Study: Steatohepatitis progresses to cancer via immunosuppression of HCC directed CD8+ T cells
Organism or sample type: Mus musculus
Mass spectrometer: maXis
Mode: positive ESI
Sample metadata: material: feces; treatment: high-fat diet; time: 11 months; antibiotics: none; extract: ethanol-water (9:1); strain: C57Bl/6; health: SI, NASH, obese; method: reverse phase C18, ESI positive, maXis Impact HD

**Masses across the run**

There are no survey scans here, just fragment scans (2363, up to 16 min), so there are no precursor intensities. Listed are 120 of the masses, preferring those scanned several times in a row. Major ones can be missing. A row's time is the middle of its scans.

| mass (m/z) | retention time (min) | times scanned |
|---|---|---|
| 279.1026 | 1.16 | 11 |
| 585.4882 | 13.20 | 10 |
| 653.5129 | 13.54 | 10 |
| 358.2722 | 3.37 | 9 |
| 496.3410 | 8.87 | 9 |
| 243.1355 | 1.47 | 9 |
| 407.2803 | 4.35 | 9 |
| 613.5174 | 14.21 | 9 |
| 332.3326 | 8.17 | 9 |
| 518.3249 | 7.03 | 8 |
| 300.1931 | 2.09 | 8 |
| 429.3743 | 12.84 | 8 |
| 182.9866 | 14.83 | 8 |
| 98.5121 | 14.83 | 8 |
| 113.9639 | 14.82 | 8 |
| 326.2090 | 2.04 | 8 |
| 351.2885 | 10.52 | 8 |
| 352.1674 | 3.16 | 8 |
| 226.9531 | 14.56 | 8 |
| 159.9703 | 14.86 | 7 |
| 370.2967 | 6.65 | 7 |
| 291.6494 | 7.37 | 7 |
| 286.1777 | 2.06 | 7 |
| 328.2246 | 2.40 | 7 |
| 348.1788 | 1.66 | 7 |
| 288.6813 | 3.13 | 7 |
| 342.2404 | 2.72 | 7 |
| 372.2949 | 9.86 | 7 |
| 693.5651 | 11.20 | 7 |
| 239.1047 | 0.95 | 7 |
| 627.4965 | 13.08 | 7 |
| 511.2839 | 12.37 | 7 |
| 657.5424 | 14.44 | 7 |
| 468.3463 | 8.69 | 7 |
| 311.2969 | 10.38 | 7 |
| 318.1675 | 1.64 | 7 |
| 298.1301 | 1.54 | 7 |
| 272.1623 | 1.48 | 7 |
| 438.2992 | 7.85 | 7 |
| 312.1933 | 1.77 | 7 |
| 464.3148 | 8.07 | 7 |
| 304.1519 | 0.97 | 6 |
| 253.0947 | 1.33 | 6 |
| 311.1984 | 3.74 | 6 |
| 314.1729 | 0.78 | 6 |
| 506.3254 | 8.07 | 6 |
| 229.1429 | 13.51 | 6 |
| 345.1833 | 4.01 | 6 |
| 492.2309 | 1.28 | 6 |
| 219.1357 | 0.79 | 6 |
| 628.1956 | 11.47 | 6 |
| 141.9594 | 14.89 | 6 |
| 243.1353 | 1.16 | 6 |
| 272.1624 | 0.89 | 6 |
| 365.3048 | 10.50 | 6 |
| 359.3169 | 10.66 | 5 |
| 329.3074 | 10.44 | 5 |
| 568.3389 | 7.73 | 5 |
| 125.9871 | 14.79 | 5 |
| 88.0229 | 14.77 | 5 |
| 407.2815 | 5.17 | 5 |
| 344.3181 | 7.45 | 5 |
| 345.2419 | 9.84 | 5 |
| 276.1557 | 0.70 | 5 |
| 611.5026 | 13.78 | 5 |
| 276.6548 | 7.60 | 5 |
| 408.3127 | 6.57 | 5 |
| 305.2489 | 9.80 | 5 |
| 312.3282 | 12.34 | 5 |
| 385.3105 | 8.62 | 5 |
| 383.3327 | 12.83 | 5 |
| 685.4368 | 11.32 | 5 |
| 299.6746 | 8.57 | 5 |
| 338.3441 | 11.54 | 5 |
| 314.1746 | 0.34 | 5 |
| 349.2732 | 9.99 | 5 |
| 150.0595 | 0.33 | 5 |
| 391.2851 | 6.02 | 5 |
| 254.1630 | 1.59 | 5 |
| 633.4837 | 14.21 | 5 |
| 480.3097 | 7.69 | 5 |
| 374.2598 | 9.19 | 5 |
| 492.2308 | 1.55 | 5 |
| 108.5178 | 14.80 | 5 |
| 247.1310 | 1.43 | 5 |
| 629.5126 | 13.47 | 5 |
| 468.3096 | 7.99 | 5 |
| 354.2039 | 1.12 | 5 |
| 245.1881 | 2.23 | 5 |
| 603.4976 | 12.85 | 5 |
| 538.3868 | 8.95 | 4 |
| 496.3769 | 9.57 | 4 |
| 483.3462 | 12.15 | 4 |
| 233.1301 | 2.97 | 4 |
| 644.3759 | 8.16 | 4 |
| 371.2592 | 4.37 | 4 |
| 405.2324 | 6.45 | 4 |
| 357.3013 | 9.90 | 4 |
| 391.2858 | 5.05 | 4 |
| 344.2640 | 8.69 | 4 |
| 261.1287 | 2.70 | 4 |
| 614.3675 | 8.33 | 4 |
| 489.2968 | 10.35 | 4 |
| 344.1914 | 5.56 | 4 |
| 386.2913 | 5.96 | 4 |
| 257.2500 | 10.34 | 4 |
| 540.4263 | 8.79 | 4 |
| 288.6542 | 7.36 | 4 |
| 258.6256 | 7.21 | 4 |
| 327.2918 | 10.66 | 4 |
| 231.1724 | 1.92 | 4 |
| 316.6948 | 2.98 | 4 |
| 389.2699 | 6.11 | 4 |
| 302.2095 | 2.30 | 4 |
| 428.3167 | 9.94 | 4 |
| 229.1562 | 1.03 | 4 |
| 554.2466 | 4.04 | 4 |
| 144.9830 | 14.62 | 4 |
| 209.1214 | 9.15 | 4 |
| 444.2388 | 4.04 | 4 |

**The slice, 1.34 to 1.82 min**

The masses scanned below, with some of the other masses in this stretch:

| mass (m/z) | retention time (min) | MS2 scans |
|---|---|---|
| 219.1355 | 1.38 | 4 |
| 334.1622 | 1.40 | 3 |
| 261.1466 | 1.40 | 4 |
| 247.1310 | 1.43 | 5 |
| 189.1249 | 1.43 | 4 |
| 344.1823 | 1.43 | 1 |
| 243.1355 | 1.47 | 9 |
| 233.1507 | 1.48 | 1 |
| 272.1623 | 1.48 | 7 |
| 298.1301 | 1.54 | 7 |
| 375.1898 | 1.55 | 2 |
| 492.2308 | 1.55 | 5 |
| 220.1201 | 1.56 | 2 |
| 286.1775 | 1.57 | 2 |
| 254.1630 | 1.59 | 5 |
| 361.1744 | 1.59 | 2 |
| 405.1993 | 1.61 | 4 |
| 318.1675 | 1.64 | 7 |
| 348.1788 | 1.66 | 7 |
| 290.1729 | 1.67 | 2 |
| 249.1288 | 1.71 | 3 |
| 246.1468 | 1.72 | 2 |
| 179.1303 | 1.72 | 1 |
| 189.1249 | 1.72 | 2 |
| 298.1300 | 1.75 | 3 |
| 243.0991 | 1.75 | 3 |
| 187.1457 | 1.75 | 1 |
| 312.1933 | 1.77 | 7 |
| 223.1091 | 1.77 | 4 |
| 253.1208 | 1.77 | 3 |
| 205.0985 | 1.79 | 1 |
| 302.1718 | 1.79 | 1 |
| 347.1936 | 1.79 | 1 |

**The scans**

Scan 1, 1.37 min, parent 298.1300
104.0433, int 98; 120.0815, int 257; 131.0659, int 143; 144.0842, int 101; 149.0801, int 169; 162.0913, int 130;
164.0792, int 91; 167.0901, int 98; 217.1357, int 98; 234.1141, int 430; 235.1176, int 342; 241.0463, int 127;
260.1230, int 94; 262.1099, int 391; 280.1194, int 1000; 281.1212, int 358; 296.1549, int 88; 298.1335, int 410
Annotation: Best ion formula, uncertain: C14H20NO6+.
Ranked candidates for C14H19NO6 [M+H]+: CC1=C(C(=O)O)C(CCCCC(=O)O)C(C(=O)O)=C(C)N1 (14%); COc1ccc(C=NC2C(O)OC(CO)C(O)C2O)cc1 (4%); not listed (82%)
Annotated peaks: 280.1194 C14H18NO5+ loss of H2O; 262.1099 C14H16NO4+ loss of 2 H2O; 234.1141 C13H16NO3+ loss of CH2O2 + H2O; 167.0901 C6H15O5+; 162.0913 C10H12NO+; 149.0801 C6H13O4+; 120.0815 C8H10N+

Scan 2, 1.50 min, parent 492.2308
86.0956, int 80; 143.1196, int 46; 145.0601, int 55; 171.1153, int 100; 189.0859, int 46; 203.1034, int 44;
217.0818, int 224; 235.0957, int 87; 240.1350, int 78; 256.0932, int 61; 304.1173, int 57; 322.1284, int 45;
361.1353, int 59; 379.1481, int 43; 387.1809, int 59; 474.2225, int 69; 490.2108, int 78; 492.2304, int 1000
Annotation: C19H34N5O10+; most likely C19H33N5O10 as [M+H]+. No structure assigned. Class: Polypeptides.
Annotated peaks: 492.2304 C19H34N5O10+ precursor; 474.2225 C19H32N5O9+ loss of H2O; 387.1809 C17H27N2O8+; 361.1353 C13H21N4O8+; 256.0932 C10H14N3O5+; 240.1350 C11H18N3O3+; 217.0818 C8H13N2O5+; 203.1034 C8H15N2O4+; 171.1153 C8H15N2O2+; 143.1196 C7H15N2O+; 86.0956 C5H12N+

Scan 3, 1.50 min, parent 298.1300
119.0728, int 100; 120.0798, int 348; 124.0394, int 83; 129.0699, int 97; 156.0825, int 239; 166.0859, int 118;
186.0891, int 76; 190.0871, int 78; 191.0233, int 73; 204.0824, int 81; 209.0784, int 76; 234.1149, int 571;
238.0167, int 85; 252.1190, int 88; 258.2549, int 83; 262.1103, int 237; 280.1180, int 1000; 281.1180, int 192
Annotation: Best ion formula, uncertain: C14H20NO6+.
Annotated peaks: 280.1180 C14H18NO5+ loss of H2O; 262.1103 C14H16NO4+ loss of 2 H2O; 234.1149 C13H16NO3+ loss of CH2O2 + H2O; 190.0871 C11H12NO2+; 166.0859 C9H12NO2+; 156.0825 C11H10N+; 129.0699 C10H9+; 124.0394 C6H6NO2+; 120.0798 C8H10N+

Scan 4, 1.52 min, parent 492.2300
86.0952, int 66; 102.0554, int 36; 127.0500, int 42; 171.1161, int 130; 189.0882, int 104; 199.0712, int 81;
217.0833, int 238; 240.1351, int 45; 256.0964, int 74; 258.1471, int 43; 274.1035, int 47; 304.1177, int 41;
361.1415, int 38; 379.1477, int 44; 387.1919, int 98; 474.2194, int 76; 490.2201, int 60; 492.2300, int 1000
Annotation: C19H34N5O10+; most likely C19H33N5O10 as [M+H]+. No structure assigned. Class: Polypeptides.
Annotated peaks: 492.2300 C19H34N5O10+ precursor; 474.2194 C19H32N5O9+ loss of H2O; 387.1919 C16H27N4O7+; 361.1415 C18H21N2O6+; 240.1351 C11H18N3O3+; 217.0833 C8H13N2O5+; 199.0712 C8H11N2O4+; 189.0882 C7H13N2O4+; 171.1161 C13H15+; 127.0500 C5H7N2O2+; 102.0554 C4H8NO2+; 86.0952 C5H12N+

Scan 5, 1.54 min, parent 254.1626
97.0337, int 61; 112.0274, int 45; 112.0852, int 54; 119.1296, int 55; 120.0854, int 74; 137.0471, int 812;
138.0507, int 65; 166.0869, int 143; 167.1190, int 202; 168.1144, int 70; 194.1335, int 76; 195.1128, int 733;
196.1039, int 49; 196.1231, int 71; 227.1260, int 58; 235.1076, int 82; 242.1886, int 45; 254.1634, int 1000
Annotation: C11H20N5O2+; most likely C11H19N5O2 as [M+H]+. No structure assigned. Class: Carboxylic acids and derivatives. This scan alone may not settle the call.
Ranked candidates for C11H19N5O2 [M+H]+: Verpacamide A, NC(N)=NCCCC1NC(=O)C2CCCN2C1=O (46%); not listed (54%)
Annotated peaks: 254.1634 C11H20N5O2+ precursor; 195.1128 C10H15N2O2+ loss of CH5N3; 168.1144 C8H14N3O+ loss of C3H6N2O; 167.1190 C9H15N2O+ loss of C2H5N3O; 166.0869 C9H12NO2+ loss of C2H8N4; 137.0471 C5H5N4O+; 119.1296 C4H15N4+

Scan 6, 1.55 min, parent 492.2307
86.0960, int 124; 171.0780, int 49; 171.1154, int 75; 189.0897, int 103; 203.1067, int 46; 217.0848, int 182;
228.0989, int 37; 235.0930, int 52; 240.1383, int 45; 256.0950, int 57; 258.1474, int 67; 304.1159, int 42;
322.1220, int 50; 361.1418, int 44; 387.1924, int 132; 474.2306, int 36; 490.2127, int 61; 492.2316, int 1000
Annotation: C19H34N5O10+; most likely C19H33N5O10 as [M+H]+. No structure assigned. Class: Polypeptides.
Annotated peaks: 492.2316 C19H34N5O10+ precursor; 387.1924 C16H27N4O7+; 361.1418 C18H21N2O6+; 240.1383 C16H18NO+; 235.0930 C8H15N2O6+; 228.0989 C9H14N3O4+; 203.1067 C13H15O2+; 171.0780 C7H11N2O3+; 86.0960 C5H12N+

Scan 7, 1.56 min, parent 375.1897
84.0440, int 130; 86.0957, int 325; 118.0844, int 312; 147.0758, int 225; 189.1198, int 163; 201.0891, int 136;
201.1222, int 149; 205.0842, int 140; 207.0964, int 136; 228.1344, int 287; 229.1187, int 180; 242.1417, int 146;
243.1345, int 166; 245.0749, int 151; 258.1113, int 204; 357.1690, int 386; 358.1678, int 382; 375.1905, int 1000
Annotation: C15H27N4O7+; most likely C15H26N4O7 as [M+H]+. No structure assigned. This scan alone may not settle the call.
Ranked candidates for C15H26N4O7 [M+H]+: Gln-Glu-Val, CC(C)C(NC(=O)C(CCC(=O)O)NC(=O)C(N)CCC(N)=O)C(=O)O (28%); Glu-Gln-Val, CC(C)C(NC(=O)C(CCC(N)=O)NC(=O)C(N)CCC(=O)O)C(=O)O (7%); not listed (65%)
Annotated peaks: 375.1905 C15H27N4O7+ precursor; 258.1113 C10H16N3O5+; 245.0749 C9H13N2O6+; 243.1345 C11H19N2O4+; 242.1417 C12H20NO4+; 229.1187 C10H17N2O4+; 228.1344 C10H18N3O3+; 207.0964 C7H15N2O5+; 201.1222 C9H17N2O3+; 201.0891 C8H13N2O4+; 147.0758 C5H11N2O3+; 86.0957 C5H12N+; 84.0440 C4H6NO+

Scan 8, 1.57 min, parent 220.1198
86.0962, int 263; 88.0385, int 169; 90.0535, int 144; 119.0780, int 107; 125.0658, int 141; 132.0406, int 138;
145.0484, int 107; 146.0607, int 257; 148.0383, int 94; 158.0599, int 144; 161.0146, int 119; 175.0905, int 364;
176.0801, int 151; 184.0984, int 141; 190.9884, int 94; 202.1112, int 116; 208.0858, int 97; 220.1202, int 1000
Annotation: Composition C9H18NO5+; not identified further. This scan alone may not settle the call.

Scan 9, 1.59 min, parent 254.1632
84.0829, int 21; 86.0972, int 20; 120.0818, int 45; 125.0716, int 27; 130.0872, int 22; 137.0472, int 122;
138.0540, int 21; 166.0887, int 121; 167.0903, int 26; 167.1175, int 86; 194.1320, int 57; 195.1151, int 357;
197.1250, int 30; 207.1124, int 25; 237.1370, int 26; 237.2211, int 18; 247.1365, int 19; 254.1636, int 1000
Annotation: C11H20N5O2+; most likely C11H19N5O2 as [M+H]+. No structure assigned. Class: Carboxylic acids and derivatives.
Ranked candidates for C11H19N5O2 [M+H]+: Verpacamide A, NC(N)=NCCCC1NC(=O)C2CCCN2C1=O (47%); not listed (53%)
Annotated peaks: 254.1636 C11H20N5O2+ precursor; 237.1370 C11H17N4O2+ loss of NH3; 195.1151 C10H15N2O2+ loss of CH5N3; 167.1175 C9H15N2O+ loss of C2H5N3O; 166.0887 C9H12NO2+ loss of C2H8N4; 137.0472 C5H5N4O+; 130.0872 C6H12NO2+; 125.0716 C6H9N2O+; 120.0818 C8H10N+; 86.0972 C5H12N+; 84.0829 C5H10N+

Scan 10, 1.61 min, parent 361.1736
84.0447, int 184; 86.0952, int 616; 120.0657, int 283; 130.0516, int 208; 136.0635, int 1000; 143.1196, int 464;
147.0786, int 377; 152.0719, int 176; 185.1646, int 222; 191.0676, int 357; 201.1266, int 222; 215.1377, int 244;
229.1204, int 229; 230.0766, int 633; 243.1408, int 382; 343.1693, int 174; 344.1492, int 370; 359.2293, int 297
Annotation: Best ion formula, uncertain: C14H25N4O7+. This scan alone may not settle the call.
Annotated peaks: 344.1492 C14H22N3O7+ loss of NH3; 230.0766 C8H12N3O5+; 229.1204 C10H17N2O4+; 215.1377 C10H19N2O3+; 191.0676 C6H11N2O5+; 185.1646 C10H21N2O+; 152.0719 C8H10NO2+; 147.0786 C5H11N2O3+; 143.1196 C7H15N2O+; 130.0516 C5H8NO3+; 120.0657 C4H10NO3+; 86.0952 C5H12N+; 84.0447 C4H6NO+

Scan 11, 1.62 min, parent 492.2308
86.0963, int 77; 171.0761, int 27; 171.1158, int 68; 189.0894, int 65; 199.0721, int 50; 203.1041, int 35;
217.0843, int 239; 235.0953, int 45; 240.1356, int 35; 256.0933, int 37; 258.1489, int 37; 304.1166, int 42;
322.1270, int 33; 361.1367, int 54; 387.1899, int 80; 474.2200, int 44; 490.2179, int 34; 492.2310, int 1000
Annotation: C19H34N5O10+; most likely C19H33N5O10 as [M+H]+. No structure assigned. Class: Polypeptides.
Annotated peaks: 492.2310 C19H34N5O10+ precursor; 474.2200 C19H32N5O9+ loss of H2O; 387.1899 C16H27N4O7+; 258.1489 C16H20NO2+; 256.0933 C10H14N3O5+; 240.1356 C11H18N3O3+; 203.1041 C8H15N2O4+; 199.0721 C8H11N2O4+; 189.0894 C7H13N2O4+; 171.1158 C13H15+; 171.0761 C7H11N2O3+; 86.0963 C5H12N+

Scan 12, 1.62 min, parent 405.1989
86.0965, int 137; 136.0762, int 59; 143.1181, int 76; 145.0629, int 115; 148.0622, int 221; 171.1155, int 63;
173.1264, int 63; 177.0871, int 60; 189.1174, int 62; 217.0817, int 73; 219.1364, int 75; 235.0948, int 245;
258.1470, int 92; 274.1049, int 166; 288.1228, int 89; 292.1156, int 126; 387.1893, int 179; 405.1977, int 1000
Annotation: C16H29N4O8+; most likely C16H28N4O8 as [M+H]+. No structure assigned.
Ranked candidates for C16H28N4O8 [M+H]+: CC(C)CC(N)C(=O)NCC(=O)NC(CO)C(=O)NC(CCC(=O)O)C(=O)O (22%); CC(C)CC(N)C(=O)NC(CO)C(=O)NCC(=O)NC(CCC(=O)O)C(=O)O (7%); CCC(C)C(N)C(=O)NCC(=O)NC(CO)C(=O)NC(CCC(=O)O)C(=O)O (in silico) (4%); not listed (67%)
Annotated peaks: 405.1977 C16H29N4O8+ precursor; 387.1893 C16H27N4O7+ loss of H2O; 274.1049 C10H16N3O6+; 258.1470 C11H20N3O4+; 217.0817 C8H13N2O5+; 177.0871 C6H13N2O4+; 171.1155 C13H15+; 148.0622 C5H10NO4+; 145.0629 C5H9N2O3+; 143.1181 C7H15N2O+; 136.0762 C8H10NO+; 86.0965 C5H12N+

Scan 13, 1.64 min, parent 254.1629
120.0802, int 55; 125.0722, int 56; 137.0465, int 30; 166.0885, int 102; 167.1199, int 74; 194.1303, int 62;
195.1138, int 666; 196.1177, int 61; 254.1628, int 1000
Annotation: C11H20N5O2+; most likely C11H19N5O2 as [M+H]+. No structure assigned. Class: Carboxylic acids and derivatives.
Ranked candidates for C11H19N5O2 [M+H]+: Verpacamide A, NC(N)=NCCCC1NC(=O)C2CCCN2C1=O (39%); not listed (61%)
Annotated peaks: 254.1628 C11H20N5O2+ precursor; 195.1138 C10H15N2O2+ loss of CH5N3; 194.1303 C10H16N3O+ loss of CH4N2O; 167.1199 C9H15N2O+ loss of C2H5N3O; 166.0885 C9H12NO2+ loss of C2H8N4; 137.0465 C5H5N4O+; 125.0722 C6H9N2O+; 120.0802 C8H10N+

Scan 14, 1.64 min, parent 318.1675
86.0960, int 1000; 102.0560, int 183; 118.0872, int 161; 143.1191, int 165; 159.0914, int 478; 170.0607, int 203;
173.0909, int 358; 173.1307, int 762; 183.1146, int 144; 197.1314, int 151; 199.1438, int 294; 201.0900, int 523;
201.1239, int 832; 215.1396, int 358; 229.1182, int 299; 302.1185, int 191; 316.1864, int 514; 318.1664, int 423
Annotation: C13H24N3O6+; most likely C13H23N3O6 as [M+H]+. No structure assigned.
Annotated peaks: 318.1664 C13H24N3O6+ precursor; 229.1182 C10H17N2O4+ loss of C3H7NO2; 215.1396 C10H19N2O3+; 201.1239 C9H17N2O3+; 199.1438 C10H19N2O2+; 197.1314 C10H17N2O2+; 183.1146 C9H15N2O2+; 173.1307 C8H17N2O2+; 173.0909 C7H13N2O3+; 170.0607 C11H8NO+; 159.0914 C10H11N2+; 143.1191 C7H15N2O+; 118.0872 C5H12NO2+; 102.0560 C4H8NO2+; 86.0960 C5H12N+

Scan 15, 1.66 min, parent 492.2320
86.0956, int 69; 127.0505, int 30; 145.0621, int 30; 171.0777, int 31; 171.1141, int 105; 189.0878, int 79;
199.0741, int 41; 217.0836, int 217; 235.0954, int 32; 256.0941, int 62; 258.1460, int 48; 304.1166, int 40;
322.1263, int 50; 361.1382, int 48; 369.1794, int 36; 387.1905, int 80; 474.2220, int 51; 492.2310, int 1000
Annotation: C19H34N5O10+; most likely C19H33N5O10 as [M+H]+. No structure assigned. Class: Polypeptides.
Annotated peaks: 492.2310 C19H34N5O10+ precursor; 474.2220 C19H32N5O9+ loss of H2O; 387.1905 C16H27N4O7+; 258.1460 C11H20N3O4+; 256.0941 C10H14N3O5+; 217.0836 C8H13N2O5+; 189.0878 C7H13N2O4+; 171.1141 C8H15N2O2+; 171.0777 C7H11N2O3+; 145.0621 C5H9N2O3+; 127.0505 C5H7N2O2+; 86.0956 C5H12N+

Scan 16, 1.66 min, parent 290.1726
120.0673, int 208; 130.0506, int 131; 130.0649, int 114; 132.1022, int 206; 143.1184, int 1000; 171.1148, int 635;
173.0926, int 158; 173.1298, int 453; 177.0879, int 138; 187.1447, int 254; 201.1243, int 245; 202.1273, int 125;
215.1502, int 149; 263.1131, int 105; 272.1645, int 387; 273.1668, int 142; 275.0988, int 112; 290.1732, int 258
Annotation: C12H24N3O5+; most likely C12H23N3O5 as [M+H]+. No structure assigned. This scan alone may not settle the call.
Ranked candidates for C12H23N3O5 [M+H]+: Gly-Ile-Thr, CCC(C)C(NC(=O)CN)C(=O)NC(C(=O)O)C(C)O (5%); Gly-Leu-Thr, CC(C)CC(NC(=O)CN)C(=O)NC(C(=O)O)C(C)O (3%); Ser-Ala-Ile, CCC(C)C(NC(=O)C(C)NC(=O)C(N)CO)C(=O)O (3%); not listed (89%)
Annotated peaks: 290.1732 C12H24N3O5+ precursor; 272.1645 C12H22N3O4+ loss of H2O; 201.1243 C9H17N2O3+ loss of C3H7NO2; 187.1447 C9H19N2O2+; 177.0879 C6H13N2O4+; 173.1298 C8H17N2O2+; 173.0926 C7H13N2O3+; 171.1148 C8H15N2O2+; 143.1184 C7H15N2O+; 132.1022 C6H14NO2+; 130.0649 C9H8N+; 130.0506 C5H8NO3+; 120.0673 C4H10NO3+

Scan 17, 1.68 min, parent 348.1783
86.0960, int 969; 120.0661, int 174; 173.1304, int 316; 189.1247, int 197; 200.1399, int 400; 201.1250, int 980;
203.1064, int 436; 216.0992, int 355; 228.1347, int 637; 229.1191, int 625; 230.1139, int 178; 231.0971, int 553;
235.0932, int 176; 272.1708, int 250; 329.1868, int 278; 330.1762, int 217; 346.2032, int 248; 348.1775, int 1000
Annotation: C14H26N3O7+; most likely C14H25N3O7 as [M+H]+. No structure assigned. Class: Polypeptides. This scan alone may not settle the call.
Ranked candidates for C14H25N3O7 [M+H]+: Leu-Asp-Thr, CC(C)CC(N)C(=O)NC(CC(=O)O)C(=O)NC(C(=O)O)C(C)O (6%); Ile-Asp-Thr, CCC(C)C(N)C(=O)NC(CC(=O)O)C(=O)NC(C(=O)O)C(C)O (4%); not listed (90%)
Annotated peaks: 348.1775 C14H26N3O7+ precursor; 235.0932 C8H15N2O6+; 231.0971 C9H15N2O5+; 230.1139 C9H16N3O4+; 229.1191 C10H17N2O4+; 228.1347 C10H18N3O3+; 216.0992 C8H14N3O4+; 203.1064 C13H15O2+; 201.1250 C9H17N2O3+; 200.1399 C9H18N3O2+; 189.1247 C8H17N2O3+; 173.1304 C8H17N2O2+; 120.0661 C4H10NO3+; 86.0960 C5H12N+

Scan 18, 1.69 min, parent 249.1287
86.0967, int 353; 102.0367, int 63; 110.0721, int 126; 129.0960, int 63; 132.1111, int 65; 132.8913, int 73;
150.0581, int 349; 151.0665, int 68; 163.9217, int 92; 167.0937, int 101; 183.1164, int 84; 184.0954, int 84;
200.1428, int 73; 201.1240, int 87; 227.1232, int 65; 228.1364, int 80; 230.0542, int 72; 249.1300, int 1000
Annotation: [M+H]+ of C10H20N2O3S; a weak lead is met-val, CSCCC(N)C(=O)NC(C(=O)O)C(C)C or something close to it. Class: Carboxylic acids and derivatives. This scan alone may not settle the call.
Ranked candidates for C10H20N2O3S [M+H]+: met-val, CSCCC(N)C(=O)NC(C(=O)O)C(C)C (40%); not listed (60%)
Annotated peaks: 249.1300 C10H21N2O3S+ precursor; 201.1240 C9H17N2O3+ loss of CH4S; 184.0954 C9H14NO3+; 150.0581 C5H12NO2S+ loss of C5H9NO; 102.0367 C4H8NS+; 86.0967 C5H12N+

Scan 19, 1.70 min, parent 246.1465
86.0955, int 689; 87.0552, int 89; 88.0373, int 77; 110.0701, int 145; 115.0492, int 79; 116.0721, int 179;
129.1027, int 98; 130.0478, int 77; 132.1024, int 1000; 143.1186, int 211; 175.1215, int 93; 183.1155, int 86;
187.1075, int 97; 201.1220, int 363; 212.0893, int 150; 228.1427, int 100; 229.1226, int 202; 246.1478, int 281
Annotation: C10H20N3O4+; most likely C10H19N3O4 as [M+H]+. No structure assigned. Class: Carboxylic acids and derivatives.
Annotated peaks: 246.1478 C10H20N3O4+ precursor; 201.1220 C9H17N2O3+ loss of CH3NO; 187.1075 C8H15N2O3+ loss of C2H5NO; 183.1155 C9H15N2O2+ loss of CH5NO2; 143.1186 C7H15N2O+; 132.1024 C6H14NO2+; 129.1027 C6H13N2O+; 116.0721 C5H10NO2+; 115.0492 C4H7N2O2+; 110.0701 C5H8N3+; 87.0552 C3H7N2O+; 86.0955 C5H12N+

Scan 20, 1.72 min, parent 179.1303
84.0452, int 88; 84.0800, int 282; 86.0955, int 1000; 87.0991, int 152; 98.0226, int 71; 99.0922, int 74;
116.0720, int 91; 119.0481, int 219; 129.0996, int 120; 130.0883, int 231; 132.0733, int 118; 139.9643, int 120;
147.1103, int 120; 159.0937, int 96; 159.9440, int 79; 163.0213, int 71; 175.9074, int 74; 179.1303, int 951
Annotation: Low-mass fragments fit 99.0922 C5H11N2+, 86.0955 C5H12N+, 84.0800 C5H10N+. Commonly read as 86.0955 (leucine or isoleucine immonium), 84.0800 (lysine or pipecolate immonium), though other structures fit.

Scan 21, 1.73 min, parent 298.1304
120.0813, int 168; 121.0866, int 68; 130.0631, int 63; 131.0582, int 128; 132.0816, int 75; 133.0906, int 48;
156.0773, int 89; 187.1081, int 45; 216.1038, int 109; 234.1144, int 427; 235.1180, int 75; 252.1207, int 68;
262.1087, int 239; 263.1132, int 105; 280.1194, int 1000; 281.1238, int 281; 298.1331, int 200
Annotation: C14H20NO6+; most likely C14H19NO6 as [M+H]+. No structure assigned. Class: Carboxylic acids and derivatives.
Ranked candidates for C14H19NO6 [M+H]+: O=C(O)C(Cc1ccccc1)NCC1(O)OCC(O)C1O (24%); O=C(O)C(Cc1ccccc1)NCC(=O)C(O)C(O)CO (19%); not listed (57%)
Annotated peaks: 280.1194 C14H18NO5+ loss of H2O; 262.1087 C14H16NO4+ loss of 2 H2O; 234.1144 C13H16NO3+ loss of CH2O2 + H2O; 216.1038 C13H14NO2+; 132.0816 C9H10N+; 120.0813 C8H10N+

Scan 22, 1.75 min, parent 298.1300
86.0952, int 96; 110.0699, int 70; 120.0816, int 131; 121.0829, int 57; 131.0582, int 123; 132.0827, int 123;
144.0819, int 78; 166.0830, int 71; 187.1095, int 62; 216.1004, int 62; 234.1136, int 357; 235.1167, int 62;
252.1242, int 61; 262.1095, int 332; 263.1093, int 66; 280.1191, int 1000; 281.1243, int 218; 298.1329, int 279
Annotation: C14H20NO6+; most likely C14H19NO6 as [M+H]+. No structure assigned. Class: Carboxylic acids and derivatives.
Ranked candidates for C14H19NO6 [M+H]+: O=C(O)C(Cc1ccccc1)NCC1(O)OCC(O)C1O (24%); O=C(O)C(Cc1ccccc1)NCC(=O)C(O)C(O)CO (19%); not listed (57%)
Annotated peaks: 298.1329 C14H20NO6+ precursor; 280.1191 C14H18NO5+ loss of H2O; 262.1095 C14H16NO4+ loss of 2 H2O; 252.1242 C13H18NO4+ loss of CH2O2; 234.1136 C13H16NO3+ loss of CH2O2 + H2O; 144.0819 C10H10N+; 132.0827 C9H10N+; 120.0816 C8H10N+; 86.0952 C5H12N+

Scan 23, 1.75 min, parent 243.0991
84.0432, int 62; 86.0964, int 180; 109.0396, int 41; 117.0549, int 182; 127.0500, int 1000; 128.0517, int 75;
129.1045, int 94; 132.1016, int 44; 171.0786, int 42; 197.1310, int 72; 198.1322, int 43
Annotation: Tentative: Thymidine (C10H14N2O5, [M+H]+), Cc1cn(C2CC(O)C(CO)O2)c(=O)[nH]c1=O, or a close isomer. (Nucleosides, nucleotides, and analogues / Pyrimidine nucleosides).
Annotated peaks: 127.0500 C5H7N2O2+; 117.0549 C5H9O3+; 109.0396 C5H5N2O+; 84.0432 C4H6NO+

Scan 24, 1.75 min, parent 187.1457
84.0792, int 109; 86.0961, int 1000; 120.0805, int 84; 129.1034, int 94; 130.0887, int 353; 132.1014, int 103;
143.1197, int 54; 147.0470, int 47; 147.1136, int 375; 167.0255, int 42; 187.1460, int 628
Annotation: Composition C9H19N2O2+; not identified further.
Annotated peaks: 187.1460 C9H19N2O2+ precursor; 147.1136 C6H15N2O2+ loss of C3H4; 143.1197 C7H15N2O+ loss of C2H4O; 132.1014 C6H14NO2+ loss of C3H5N; 129.1034 C6H13N2O+ loss of C3H6O; 120.0805 C8H10N+; 86.0961 C5H12N+; 84.0792 C5H10N+

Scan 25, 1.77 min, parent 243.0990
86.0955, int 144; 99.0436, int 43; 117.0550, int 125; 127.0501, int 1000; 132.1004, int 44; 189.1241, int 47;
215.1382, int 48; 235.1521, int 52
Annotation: Likely Thymidine, Cc1cn(C2CC(O)C(CO)O2)c(=O)[nH]c1=O (C10H14N2O5, [M+H]+). Class: Pyrimidine nucleosides.
Ranked candidates for C10H14N2O5 [M+H]+: Thymidine, Cc1cn(C2CC(O)C(CO)O2)c(=O)[nH]c1=O (71%); not listed (29%)
Annotated peaks: 127.0501 C5H7N2O2+ (*n1cc(C)c(=O)[nH]c1=O); 117.0550 C5H9O3+ (*C1CC(O)C(CO)O1); 99.0436 C5H7O2+; 86.0955 C5H12N+

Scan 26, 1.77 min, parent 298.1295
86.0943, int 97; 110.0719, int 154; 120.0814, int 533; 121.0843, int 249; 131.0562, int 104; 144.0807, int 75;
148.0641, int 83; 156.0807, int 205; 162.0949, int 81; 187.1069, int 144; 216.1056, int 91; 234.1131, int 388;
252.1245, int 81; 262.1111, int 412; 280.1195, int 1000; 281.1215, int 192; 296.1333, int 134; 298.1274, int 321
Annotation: Best ion formula, uncertain: C14H20NO6+.
Annotated peaks: 298.1274 C14H20NO6+ precursor; 280.1195 C14H18NO5+ loss of H2O; 262.1111 C14H16NO4+ loss of 2 H2O; 252.1245 C13H18NO4+ loss of CH2O2; 234.1131 C13H16NO3+ loss of CH2O2 + H2O; 156.0807 C11H10N+; 144.0807 C10H10N+; 120.0814 C8H10N+

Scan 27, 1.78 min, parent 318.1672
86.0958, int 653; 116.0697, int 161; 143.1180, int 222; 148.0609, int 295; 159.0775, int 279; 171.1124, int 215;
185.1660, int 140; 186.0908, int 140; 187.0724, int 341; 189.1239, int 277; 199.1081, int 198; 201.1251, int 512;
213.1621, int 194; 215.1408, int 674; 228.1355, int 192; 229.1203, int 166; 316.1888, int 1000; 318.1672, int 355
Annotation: C13H24N3O6+; most likely C13H23N3O6 as [M+H]+. No structure assigned.
Annotated peaks: 318.1672 C13H24N3O6+ precursor; 229.1203 C10H17N2O4+ loss of C3H7NO2; 228.1355 C10H18N3O3+ loss of C3H6O3; 215.1408 C10H19N2O3+; 213.1621 C11H21N2O2+; 201.1251 C9H17N2O3+; 199.1081 C9H15N2O3+; 189.1239 C8H17N2O3+; 187.0724 C7H11N2O4+; 186.0908 C12H12NO+; 185.1660 C10H21N2O+; 171.1124 C8H15N2O2+; 159.0775 C6H11N2O3+; 148.0609 C5H10NO4+; 143.1180 C7H15N2O+; 116.0697 C5H10NO2+; 86.0958 C5H12N+

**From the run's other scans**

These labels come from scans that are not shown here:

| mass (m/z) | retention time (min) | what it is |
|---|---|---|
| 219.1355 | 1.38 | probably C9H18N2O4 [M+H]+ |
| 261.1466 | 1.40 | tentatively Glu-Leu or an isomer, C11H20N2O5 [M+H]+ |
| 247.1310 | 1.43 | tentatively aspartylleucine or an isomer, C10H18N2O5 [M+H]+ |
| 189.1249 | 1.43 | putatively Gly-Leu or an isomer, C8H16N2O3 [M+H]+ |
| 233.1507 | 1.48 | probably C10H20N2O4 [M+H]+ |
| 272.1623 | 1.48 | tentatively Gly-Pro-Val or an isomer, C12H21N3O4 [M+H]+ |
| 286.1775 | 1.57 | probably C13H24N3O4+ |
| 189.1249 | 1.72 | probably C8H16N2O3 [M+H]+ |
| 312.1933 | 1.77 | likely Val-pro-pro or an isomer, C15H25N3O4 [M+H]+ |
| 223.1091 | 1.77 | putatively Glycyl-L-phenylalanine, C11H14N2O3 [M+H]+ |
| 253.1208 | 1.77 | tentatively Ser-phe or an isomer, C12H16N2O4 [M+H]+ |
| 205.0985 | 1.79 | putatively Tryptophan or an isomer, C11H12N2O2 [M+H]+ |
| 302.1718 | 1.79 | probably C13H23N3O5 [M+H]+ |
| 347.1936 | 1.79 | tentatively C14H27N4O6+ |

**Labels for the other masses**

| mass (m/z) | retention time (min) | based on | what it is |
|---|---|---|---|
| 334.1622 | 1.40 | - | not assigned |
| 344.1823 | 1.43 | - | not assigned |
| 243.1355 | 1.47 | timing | probably [M+H-H2O]+ of the molecule that gives 261.1466 (tentatively Glu-Leu or an isomer) |
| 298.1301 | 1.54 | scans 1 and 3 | tentatively C14H20NO6+ |
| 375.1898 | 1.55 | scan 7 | probably C15H26N4O7 [M+H]+ |
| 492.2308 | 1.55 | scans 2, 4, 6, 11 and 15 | probably C19H33N5O10 [M+H]+ |
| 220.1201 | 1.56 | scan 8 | probably C9H18NO5+ |
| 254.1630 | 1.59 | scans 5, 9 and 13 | probably C11H19N5O2 [M+H]+ |
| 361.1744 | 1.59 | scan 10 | tentatively C14H25N4O7+ |
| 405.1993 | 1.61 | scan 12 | probably C16H28N4O8 [M+H]+ |
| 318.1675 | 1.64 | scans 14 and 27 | probably C13H23N3O6 [M+H]+ |
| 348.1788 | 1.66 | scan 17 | probably C14H25N3O7 [M+H]+ |
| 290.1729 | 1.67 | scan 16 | probably C12H23N3O5 [M+H]+ |
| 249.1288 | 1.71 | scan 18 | tentatively met-val or an isomer, C10H20N2O3S [M+H]+ |
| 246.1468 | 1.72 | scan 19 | probably C10H19N3O4 [M+H]+ |
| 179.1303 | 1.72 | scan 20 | not assigned |
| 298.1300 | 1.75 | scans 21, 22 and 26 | probably C14H19NO6 [M+H]+ |
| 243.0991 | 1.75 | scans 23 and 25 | likely Thymidine, C10H14N2O5 [M+H]+ |
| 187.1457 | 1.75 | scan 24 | C9H19N2O2+ |

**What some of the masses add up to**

- At 1.40 min, 2 masses probably come from one molecule, tentatively Glu-Leu or an isomer (C11H20N2O5): 261.1466 [M+H]+ and 243.1355 [M+H-H2O]+.